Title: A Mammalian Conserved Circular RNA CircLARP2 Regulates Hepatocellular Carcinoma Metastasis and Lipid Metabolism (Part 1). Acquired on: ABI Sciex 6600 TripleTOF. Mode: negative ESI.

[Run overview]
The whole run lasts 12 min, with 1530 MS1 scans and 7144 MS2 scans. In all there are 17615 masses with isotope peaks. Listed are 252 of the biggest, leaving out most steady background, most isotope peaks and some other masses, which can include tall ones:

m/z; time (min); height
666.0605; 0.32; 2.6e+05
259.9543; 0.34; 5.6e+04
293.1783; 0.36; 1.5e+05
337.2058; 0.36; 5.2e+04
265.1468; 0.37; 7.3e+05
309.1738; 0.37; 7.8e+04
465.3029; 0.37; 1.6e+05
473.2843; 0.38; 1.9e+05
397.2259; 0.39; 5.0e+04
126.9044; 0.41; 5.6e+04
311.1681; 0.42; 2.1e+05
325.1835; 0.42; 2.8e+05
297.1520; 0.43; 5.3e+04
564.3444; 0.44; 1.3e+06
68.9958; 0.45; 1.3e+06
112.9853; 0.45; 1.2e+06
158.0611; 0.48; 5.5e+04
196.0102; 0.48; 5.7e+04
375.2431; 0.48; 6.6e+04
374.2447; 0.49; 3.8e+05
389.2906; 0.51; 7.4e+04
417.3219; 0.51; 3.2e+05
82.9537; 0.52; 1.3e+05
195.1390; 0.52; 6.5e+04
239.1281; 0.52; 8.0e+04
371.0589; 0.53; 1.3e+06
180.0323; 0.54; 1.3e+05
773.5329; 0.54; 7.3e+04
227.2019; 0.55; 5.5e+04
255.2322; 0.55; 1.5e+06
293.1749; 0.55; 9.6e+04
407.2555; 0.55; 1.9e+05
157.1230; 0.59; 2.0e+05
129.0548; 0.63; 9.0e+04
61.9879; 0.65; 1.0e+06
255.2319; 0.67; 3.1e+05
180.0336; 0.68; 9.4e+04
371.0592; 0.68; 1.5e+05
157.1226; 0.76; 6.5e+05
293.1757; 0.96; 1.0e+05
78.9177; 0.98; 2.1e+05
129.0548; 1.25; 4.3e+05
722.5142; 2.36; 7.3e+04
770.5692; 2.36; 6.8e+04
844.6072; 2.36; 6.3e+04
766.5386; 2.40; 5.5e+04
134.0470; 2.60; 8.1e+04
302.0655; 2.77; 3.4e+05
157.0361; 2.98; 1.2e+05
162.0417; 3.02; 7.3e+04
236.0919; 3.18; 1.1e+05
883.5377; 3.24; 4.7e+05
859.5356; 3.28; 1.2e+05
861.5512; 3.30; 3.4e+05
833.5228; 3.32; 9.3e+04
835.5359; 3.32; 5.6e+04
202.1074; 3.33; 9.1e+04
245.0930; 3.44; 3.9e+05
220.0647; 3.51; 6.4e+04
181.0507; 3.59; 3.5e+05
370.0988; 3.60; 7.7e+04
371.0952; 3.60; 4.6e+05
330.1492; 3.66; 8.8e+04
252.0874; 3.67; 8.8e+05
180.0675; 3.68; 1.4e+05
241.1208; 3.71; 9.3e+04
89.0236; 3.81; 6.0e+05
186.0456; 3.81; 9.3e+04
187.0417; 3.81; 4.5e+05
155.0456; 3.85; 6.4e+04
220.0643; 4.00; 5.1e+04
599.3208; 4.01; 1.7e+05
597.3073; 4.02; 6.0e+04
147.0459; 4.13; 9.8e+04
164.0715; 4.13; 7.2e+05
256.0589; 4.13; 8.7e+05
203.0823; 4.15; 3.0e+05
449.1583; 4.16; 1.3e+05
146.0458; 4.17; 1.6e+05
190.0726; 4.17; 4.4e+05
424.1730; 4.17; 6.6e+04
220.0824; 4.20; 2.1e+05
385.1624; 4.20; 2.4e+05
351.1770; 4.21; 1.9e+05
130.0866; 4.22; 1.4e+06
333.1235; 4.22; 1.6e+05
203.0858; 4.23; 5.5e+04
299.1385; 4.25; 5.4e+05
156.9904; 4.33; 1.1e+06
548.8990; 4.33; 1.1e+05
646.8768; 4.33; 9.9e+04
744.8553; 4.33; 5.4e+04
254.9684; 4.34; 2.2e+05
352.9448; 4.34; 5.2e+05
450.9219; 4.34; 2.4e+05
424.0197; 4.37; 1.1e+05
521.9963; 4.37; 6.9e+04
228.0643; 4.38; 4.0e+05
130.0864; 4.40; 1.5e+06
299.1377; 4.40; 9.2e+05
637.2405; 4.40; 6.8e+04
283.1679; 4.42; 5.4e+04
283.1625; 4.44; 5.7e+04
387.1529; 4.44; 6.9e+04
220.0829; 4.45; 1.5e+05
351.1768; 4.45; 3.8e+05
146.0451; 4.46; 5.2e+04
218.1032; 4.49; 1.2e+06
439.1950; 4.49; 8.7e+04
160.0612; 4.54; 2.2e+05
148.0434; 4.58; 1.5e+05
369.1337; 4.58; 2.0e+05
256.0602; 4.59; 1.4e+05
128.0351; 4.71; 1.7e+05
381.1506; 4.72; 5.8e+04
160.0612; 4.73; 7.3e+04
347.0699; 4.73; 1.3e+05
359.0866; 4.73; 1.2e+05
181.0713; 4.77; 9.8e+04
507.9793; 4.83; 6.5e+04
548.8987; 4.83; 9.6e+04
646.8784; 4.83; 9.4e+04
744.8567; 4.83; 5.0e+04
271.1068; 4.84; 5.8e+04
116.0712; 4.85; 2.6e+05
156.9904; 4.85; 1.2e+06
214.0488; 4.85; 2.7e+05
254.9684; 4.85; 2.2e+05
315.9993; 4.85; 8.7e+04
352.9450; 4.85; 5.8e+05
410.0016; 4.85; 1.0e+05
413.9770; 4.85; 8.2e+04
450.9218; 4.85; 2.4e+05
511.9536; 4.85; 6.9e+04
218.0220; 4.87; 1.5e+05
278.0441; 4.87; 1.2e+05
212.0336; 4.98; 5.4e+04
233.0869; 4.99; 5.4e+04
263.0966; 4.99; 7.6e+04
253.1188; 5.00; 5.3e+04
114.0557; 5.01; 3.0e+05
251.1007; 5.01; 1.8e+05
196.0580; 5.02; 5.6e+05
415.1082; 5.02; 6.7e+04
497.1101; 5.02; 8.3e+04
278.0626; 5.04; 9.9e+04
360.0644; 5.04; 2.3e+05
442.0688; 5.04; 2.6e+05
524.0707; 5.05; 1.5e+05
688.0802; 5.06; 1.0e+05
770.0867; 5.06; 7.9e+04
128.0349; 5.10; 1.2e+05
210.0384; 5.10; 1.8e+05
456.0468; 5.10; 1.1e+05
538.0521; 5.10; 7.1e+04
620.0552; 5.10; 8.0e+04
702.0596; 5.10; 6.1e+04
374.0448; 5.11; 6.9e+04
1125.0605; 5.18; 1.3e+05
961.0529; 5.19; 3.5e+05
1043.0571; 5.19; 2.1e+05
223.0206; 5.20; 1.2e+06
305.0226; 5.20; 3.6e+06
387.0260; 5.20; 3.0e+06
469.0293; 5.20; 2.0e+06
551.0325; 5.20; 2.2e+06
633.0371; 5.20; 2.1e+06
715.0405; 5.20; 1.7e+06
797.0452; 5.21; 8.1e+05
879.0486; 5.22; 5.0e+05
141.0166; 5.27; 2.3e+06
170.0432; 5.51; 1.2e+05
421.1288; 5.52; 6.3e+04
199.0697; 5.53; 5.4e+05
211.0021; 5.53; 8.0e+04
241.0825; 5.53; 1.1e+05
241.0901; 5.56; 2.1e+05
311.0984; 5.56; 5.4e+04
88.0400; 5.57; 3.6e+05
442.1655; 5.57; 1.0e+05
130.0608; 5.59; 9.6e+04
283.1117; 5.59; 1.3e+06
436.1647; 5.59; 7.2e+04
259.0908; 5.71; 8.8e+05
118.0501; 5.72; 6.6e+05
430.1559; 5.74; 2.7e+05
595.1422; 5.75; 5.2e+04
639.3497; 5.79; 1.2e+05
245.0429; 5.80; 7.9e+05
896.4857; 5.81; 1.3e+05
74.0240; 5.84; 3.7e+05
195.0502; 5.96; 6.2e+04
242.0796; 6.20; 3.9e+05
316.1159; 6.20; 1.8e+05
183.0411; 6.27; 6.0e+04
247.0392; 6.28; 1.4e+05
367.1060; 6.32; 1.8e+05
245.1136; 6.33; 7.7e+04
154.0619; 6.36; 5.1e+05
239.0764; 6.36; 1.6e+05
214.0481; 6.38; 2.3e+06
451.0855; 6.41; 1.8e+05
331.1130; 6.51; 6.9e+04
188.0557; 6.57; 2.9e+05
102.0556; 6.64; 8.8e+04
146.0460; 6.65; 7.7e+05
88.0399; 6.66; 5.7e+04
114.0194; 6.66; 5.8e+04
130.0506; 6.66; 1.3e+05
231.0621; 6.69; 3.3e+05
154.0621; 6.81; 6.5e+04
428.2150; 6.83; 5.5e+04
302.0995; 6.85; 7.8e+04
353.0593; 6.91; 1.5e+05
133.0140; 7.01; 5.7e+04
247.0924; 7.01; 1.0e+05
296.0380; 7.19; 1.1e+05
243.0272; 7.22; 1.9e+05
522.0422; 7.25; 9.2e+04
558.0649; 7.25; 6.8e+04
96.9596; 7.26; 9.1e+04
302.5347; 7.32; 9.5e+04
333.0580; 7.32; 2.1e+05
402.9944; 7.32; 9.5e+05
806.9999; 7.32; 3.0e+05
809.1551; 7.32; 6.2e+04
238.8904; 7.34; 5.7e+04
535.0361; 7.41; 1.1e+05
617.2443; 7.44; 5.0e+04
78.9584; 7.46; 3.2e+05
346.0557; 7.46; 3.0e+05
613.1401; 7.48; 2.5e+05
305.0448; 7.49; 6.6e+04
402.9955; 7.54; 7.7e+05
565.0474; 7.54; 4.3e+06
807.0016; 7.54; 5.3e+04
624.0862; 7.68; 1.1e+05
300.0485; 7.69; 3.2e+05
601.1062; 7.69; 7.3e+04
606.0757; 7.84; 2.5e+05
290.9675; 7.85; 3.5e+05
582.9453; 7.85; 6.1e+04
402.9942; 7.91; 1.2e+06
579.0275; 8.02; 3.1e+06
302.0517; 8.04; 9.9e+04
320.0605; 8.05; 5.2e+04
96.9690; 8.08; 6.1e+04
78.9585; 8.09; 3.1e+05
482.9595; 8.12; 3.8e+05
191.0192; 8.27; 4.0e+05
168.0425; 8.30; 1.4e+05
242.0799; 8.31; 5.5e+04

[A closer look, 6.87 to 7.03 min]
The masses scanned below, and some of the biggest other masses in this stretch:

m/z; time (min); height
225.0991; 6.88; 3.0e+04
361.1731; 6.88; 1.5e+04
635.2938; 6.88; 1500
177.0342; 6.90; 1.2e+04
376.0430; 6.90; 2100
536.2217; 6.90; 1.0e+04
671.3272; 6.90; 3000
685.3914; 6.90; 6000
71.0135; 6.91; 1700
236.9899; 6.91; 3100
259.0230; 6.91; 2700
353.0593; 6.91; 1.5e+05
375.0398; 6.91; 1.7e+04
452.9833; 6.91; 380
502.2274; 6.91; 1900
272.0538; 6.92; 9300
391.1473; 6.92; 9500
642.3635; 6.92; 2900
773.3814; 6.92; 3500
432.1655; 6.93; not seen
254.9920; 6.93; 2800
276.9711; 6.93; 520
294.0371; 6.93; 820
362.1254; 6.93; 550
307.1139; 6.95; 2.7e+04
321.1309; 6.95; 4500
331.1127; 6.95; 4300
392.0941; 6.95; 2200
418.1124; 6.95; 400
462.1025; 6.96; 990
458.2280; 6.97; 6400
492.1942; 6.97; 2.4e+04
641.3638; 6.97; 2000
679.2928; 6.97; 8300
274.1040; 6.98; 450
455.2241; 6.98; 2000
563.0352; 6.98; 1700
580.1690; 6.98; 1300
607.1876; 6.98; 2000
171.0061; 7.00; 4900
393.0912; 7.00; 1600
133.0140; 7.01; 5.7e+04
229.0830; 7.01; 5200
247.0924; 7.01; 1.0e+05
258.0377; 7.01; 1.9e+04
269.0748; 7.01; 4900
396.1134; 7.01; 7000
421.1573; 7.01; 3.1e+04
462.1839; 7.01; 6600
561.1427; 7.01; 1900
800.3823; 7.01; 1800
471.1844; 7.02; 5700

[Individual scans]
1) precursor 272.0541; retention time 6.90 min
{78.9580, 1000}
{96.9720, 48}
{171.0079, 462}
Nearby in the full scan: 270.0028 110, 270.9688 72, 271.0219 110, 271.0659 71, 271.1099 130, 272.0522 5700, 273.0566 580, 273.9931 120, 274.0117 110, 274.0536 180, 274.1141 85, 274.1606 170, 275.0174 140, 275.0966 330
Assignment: Likely formula C7H16NO8P ([M-H]-, ion C7H15NO8P-).
Fragment ions:
78.9580: O3P-
171.0079: C6H6NO3P-•

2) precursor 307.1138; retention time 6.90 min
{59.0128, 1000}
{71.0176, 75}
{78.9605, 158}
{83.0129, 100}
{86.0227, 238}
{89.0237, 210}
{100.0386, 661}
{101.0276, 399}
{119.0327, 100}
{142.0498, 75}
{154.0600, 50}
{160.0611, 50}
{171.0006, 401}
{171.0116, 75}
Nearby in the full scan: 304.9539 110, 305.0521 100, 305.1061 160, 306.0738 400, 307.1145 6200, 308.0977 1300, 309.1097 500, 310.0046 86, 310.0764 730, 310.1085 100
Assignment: Likely formula C11H20N2O8 ([M-H]-, ion C11H19N2O8-).
Chance of each structure for C11H20N2O8 [M-H]-:
25% Tn Antigen, CC(=O)NC1C(OCC(N)C(=O)O)OC(CO)C(O)C1O
75% not listed
Fragment ions:
59.0128: C2H3O2-
83.0129: C4H3O2-
89.0237: C3H5O3-
142.0498: C6H8NO3-
160.0611: C6H10NO4-

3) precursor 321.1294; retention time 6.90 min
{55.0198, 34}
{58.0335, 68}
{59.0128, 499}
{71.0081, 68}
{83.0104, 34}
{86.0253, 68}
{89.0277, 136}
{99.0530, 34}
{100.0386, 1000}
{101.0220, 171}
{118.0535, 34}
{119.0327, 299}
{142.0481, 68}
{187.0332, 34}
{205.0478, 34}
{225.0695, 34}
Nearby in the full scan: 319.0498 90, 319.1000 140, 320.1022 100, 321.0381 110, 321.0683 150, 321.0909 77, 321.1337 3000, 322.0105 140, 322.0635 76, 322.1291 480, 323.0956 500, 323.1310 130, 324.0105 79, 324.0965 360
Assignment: Small ions: 86.0253 C3H4NO2-, 59.0128 C2H3O2-.

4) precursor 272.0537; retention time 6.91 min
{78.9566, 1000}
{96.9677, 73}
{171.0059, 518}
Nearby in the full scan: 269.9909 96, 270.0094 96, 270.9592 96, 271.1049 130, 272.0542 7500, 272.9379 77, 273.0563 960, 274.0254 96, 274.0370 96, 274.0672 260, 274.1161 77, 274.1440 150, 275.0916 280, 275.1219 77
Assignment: Candidate ion formulas, none certain: C10H14N3O2S2- 0.17.

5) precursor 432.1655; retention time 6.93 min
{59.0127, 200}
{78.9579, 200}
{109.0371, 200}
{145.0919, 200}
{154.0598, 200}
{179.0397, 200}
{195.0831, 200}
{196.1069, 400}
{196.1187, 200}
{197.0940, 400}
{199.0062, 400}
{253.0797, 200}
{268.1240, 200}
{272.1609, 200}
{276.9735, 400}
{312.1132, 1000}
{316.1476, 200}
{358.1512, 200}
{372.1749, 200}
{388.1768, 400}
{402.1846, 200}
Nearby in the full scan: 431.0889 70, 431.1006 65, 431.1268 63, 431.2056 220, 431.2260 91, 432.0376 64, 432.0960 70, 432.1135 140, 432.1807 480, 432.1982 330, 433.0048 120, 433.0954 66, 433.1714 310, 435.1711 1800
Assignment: Mass differences fit CO2 to 388.1768. Small ions: 59.0127 C2H3O2-.

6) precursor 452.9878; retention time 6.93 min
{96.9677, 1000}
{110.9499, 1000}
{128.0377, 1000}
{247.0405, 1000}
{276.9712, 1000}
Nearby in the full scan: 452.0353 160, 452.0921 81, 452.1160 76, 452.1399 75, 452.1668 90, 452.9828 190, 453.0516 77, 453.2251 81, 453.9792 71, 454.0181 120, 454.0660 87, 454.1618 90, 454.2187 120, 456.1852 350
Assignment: Reads as inorganic or metal-containing ion.

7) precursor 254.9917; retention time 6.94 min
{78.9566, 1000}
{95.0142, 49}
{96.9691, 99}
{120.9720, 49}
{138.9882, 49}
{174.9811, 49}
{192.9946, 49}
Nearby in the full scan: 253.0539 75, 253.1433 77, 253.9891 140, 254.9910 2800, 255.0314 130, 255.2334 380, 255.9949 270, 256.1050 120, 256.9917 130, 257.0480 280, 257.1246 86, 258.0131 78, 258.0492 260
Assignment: Composition C6H8O9P-; not identified further. A better scan would help confirm this. Some main peaks are unassigned, so the spectrum may be mixed.

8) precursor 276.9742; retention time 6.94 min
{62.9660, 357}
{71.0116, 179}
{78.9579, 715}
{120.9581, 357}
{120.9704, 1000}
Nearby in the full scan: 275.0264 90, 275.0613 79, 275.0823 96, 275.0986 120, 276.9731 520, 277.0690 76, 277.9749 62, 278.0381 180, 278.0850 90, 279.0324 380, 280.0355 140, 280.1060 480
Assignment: Reads as inorganic or metal-containing ion.

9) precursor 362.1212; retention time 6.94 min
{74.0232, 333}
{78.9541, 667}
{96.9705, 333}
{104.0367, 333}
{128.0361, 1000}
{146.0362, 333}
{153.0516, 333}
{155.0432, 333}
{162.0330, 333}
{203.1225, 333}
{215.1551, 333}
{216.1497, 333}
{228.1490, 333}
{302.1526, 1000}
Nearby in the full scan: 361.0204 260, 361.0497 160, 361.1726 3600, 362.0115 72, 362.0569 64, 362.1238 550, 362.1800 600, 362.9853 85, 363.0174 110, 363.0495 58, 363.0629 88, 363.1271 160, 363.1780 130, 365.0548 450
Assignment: Composition C13H20N3O9-; not identified further. Another ion of the same compound would help confirm this. The spectrum may be mixed.

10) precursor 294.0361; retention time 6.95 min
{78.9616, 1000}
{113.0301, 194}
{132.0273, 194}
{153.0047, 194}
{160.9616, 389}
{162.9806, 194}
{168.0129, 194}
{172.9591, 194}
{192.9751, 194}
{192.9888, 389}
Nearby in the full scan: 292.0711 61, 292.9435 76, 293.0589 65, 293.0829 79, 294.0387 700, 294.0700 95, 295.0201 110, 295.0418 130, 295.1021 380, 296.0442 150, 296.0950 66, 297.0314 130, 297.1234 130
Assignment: Appears at about the same time as scan 1, and the two masses fit one molecule, C7H16NO8P, as [M-H]- there and [M+Na-2H]- here. So this ion is probably C7H14NNaO8P-.

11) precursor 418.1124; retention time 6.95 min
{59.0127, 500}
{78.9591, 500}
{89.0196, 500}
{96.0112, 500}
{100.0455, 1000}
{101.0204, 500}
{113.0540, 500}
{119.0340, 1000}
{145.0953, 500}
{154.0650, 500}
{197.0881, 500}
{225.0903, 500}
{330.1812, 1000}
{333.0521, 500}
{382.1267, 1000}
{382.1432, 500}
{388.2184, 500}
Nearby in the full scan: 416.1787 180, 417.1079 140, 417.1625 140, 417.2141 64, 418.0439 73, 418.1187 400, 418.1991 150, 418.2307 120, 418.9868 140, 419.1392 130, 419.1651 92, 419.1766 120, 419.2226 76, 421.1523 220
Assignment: Tentatively Gal.beta.1-4GlcNAc, CC(=O)NC1C(O)OC(CO)C(OC2OC(CO)C(O)C(O)C2O)C1O or a related isomer (C14H25NO11, [M+Cl]-). Some main peaks are unassigned, so the spectrum may be mixed.

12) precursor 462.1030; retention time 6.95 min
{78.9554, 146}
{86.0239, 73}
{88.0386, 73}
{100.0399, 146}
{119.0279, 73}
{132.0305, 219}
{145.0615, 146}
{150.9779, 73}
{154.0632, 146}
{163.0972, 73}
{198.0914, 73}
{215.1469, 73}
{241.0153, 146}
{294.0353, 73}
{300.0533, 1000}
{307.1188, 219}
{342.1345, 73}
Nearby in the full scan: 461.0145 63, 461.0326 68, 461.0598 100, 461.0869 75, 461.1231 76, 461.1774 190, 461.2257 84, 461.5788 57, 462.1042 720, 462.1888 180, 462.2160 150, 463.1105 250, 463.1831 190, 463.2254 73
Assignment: Small ions: 100.0399 C4H6NO2-, 86.0239 C3H4NO2-.

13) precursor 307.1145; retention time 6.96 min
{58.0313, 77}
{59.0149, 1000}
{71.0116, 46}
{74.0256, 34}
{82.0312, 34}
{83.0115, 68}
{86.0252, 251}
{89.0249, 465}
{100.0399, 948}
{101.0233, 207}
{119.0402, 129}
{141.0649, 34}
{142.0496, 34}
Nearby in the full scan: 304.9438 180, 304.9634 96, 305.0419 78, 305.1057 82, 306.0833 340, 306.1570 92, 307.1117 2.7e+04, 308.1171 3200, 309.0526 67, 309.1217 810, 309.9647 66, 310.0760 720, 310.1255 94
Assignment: Likely formula C11H20N2O8 ([M-H]-, ion C11H19N2O8-).
Chance of each structure for C11H20N2O8 [M-H]-:
25% Tn Antigen, CC(=O)NC1C(OCC(N)C(=O)O)OC(CO)C(O)C1O
75% not listed
Fragment ions:
59.0149: C2H3O2-
86.0252: C3H4NO2-
89.0249: C3H5O3-
100.0399: C4H6NO2-
101.0233: C4H5O3-

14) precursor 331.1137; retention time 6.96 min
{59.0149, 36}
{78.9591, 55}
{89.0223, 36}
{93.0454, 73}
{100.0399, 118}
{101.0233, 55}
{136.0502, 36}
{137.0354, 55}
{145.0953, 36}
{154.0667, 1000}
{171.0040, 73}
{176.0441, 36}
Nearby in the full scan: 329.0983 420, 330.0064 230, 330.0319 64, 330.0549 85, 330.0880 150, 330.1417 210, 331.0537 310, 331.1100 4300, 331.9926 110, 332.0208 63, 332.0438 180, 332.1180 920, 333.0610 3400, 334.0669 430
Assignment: Small ions: 100.0399 C4H6NO2-, 93.0454 C5H5N2-.

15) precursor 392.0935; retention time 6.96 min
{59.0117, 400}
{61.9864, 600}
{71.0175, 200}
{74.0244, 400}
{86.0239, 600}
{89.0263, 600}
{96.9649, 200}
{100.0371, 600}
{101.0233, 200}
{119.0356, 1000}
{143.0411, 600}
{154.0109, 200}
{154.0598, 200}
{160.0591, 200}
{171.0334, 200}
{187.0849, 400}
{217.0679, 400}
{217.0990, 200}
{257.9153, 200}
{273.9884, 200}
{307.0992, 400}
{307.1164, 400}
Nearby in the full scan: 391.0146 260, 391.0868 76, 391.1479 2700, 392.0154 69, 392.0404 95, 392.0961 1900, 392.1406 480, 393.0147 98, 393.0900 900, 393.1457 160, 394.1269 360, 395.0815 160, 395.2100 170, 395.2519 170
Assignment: Small ions: 86.0239 C3H4NO2-, 74.0244 C2H4NO2-. Commonly read as 74.0244 (glycinate), though other structures fit.

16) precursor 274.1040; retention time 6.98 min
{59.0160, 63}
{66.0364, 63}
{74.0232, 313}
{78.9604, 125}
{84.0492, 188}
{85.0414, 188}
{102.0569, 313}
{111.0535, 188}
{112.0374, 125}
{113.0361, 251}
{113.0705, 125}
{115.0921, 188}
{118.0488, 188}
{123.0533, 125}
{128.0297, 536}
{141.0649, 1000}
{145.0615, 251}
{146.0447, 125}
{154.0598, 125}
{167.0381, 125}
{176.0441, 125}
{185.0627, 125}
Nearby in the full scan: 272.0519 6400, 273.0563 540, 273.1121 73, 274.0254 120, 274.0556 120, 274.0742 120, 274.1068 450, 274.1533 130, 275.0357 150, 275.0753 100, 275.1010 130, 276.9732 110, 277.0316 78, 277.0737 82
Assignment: Best ion formula, uncertain: C10H16N3O6-. The spectrum may be mixed.

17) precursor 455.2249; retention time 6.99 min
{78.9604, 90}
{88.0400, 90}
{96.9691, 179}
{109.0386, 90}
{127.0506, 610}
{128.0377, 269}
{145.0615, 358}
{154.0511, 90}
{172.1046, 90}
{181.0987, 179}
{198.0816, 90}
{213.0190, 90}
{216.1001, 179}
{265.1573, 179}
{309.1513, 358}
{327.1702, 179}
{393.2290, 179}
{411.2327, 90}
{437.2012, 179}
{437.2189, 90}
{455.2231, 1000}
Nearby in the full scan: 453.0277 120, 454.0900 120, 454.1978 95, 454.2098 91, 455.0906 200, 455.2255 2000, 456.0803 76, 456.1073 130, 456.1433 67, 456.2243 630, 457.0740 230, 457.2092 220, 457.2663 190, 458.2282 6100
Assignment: Mass differences fit CO2 to 411.2327. Small ions: 88.0400 C3H6NO2-.

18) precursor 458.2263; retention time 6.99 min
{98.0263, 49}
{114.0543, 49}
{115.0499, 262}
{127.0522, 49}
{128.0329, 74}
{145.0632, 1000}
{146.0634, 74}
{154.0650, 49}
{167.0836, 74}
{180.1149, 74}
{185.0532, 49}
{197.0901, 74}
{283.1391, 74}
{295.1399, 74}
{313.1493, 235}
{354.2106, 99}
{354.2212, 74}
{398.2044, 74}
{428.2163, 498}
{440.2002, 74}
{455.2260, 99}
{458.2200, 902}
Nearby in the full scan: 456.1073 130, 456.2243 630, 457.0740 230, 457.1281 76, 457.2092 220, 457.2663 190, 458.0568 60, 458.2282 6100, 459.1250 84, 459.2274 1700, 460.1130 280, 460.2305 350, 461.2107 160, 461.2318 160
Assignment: Mass differences fit CH2O to 428.2163.

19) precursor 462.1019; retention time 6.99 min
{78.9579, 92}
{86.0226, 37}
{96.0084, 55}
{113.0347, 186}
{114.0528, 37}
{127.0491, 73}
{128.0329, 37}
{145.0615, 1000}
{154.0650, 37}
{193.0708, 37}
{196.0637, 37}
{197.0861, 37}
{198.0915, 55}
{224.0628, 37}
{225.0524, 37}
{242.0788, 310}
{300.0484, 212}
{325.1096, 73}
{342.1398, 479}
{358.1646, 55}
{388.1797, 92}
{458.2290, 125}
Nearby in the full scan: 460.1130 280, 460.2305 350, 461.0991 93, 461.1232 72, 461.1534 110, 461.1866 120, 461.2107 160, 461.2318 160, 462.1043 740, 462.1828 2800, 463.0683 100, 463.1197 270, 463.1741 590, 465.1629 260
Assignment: Small ions: 113.0347 C4H5N2O2-. The spectrum may be mixed.

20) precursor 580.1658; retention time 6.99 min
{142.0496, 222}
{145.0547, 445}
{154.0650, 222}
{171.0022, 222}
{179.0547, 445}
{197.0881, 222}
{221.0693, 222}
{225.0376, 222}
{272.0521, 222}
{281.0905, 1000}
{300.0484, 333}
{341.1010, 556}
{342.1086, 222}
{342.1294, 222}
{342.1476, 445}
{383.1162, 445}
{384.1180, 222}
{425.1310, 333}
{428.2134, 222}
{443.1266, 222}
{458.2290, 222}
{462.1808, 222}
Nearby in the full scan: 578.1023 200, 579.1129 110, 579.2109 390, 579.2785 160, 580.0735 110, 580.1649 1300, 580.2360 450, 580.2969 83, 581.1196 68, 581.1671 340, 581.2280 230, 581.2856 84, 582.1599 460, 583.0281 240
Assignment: Best ion formula, uncertain: C20H35ClNO16-.
Chance of each structure for C20H35NO16 [M+Cl]-:
8% alpha-Man-(1->3)-Man-(1->4)-GlcNAc, CC(=O)NC1C(O)OC(CO)C(OC2OC(CO)C(O)C(OC3OC(CO)C(O)C(O)C3O)C2O)C1O
5% beta-Gal-(1->4)-GlcNAc-(1->6)-Gal, CC(=O)NC1C(OCC2OC(O)C(O)C(O)C2O)OC(CO)C(OC2OC(CO)C(O)C(O)C2O)C1O
4% beta-Galp-(1->4)-Glcp-(1->3)-GalpNAc, CC(=O)NC1C(O)OC(CO)C(O)C1OC1OC(CO)C(OC2OC(CO)C(O)C(O)C2O)C(O)C1O
83% not listed
Fragment ions:
142.0496: C6H8NO3-
179.0547: C6H11O6-
221.0693: C11H11NO4-•
272.0521: C8H15ClNO7-
281.0905: C13H15NO6-•
300.0484: C9H15ClNO8-
341.1010: C13H22ClO8-
342.1476: C17H25ClNO4-
383.1162: C14H23O12-
425.1310: C16H25O13-
428.2134: C17H34NO11-
443.1266: C15H25NO14-•
462.1808: C16H32NO14-

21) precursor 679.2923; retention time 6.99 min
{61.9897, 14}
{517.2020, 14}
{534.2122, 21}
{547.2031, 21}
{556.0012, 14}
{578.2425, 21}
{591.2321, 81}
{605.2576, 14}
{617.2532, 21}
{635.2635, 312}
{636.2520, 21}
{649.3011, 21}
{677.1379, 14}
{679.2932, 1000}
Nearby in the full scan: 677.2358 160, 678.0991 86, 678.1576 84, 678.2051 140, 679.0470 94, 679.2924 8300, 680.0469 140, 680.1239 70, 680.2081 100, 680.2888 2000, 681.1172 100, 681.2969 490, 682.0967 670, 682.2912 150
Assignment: Candidate ion formulas, none certain: C29H47N2O16- 0.15.

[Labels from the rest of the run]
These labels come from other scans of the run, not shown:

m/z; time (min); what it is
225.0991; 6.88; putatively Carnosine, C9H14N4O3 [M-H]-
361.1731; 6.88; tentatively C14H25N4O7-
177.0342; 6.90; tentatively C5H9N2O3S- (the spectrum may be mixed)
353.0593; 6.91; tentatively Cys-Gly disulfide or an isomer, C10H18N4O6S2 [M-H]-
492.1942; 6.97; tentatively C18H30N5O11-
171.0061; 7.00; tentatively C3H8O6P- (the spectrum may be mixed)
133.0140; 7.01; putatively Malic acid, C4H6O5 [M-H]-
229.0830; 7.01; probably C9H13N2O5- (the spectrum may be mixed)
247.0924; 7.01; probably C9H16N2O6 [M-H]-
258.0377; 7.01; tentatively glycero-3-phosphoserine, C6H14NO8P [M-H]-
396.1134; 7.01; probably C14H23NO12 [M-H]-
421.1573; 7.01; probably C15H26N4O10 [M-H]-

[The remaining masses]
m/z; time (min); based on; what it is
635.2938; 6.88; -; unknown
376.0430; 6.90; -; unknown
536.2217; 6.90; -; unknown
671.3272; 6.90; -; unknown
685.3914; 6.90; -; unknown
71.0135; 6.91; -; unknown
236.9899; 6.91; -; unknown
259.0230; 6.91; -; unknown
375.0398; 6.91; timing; probably [M+Na-2H]- of the molecule that gives 353.0593 (tentatively Cys-Gly disulfide or an isomer)
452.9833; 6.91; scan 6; probably an inorganic or metal-containing ion
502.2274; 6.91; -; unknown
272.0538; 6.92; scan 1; probably C7H16NO8P [M-H]-
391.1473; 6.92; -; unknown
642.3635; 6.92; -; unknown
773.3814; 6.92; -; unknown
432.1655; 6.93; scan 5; unknown
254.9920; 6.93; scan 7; probably C6H8O9P- (the spectrum may be mixed)
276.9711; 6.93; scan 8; probably an inorganic or metal-containing ion
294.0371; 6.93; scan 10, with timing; probably [M+Na-2H]- of the molecule that gives 272.0538 (C7H16NO8P)
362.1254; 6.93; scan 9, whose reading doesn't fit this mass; unknown
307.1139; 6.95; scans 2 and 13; probably C11H20N2O8 [M-H]-
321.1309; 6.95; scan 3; unknown
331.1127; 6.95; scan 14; unknown
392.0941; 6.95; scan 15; unknown
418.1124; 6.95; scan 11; tentatively Gal.beta.1-4GlcNAc or an isomer, C14H25NO11 [M+Cl]- (the spectrum may be mixed)
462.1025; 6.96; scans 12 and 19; unknown
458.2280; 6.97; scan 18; unknown
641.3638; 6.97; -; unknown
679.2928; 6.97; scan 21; unknown
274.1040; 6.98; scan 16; tentatively C10H16N3O6- (the spectrum may be mixed)
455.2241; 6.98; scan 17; unknown
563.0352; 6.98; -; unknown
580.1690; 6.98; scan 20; tentatively C20H35ClNO16-
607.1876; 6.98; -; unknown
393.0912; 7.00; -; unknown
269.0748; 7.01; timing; probably [M+Na-2H]- of the molecule that gives 247.0924 (C9H16N2O6)
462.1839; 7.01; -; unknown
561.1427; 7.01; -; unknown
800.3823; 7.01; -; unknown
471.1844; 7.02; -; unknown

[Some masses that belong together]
- At 6.91 min, 2 masses probably come from one molecule, tentatively Cys-Gly disulfide or an isomer (C10H18N4O6S2): 353.0593 [M-H]- and 375.0398 [M+Na-2H]-.
- At 6.92 min, 2 masses probably come from one molecule, C7H16NO8P: 272.0538 [M-H]- and 294.0371 [M+Na-2H]-.
- At 7.01 min, 2 masses probably come from one molecule, C9H16N2O6: 247.0924 [M-H]- and 269.0748 [M+Na-2H]-.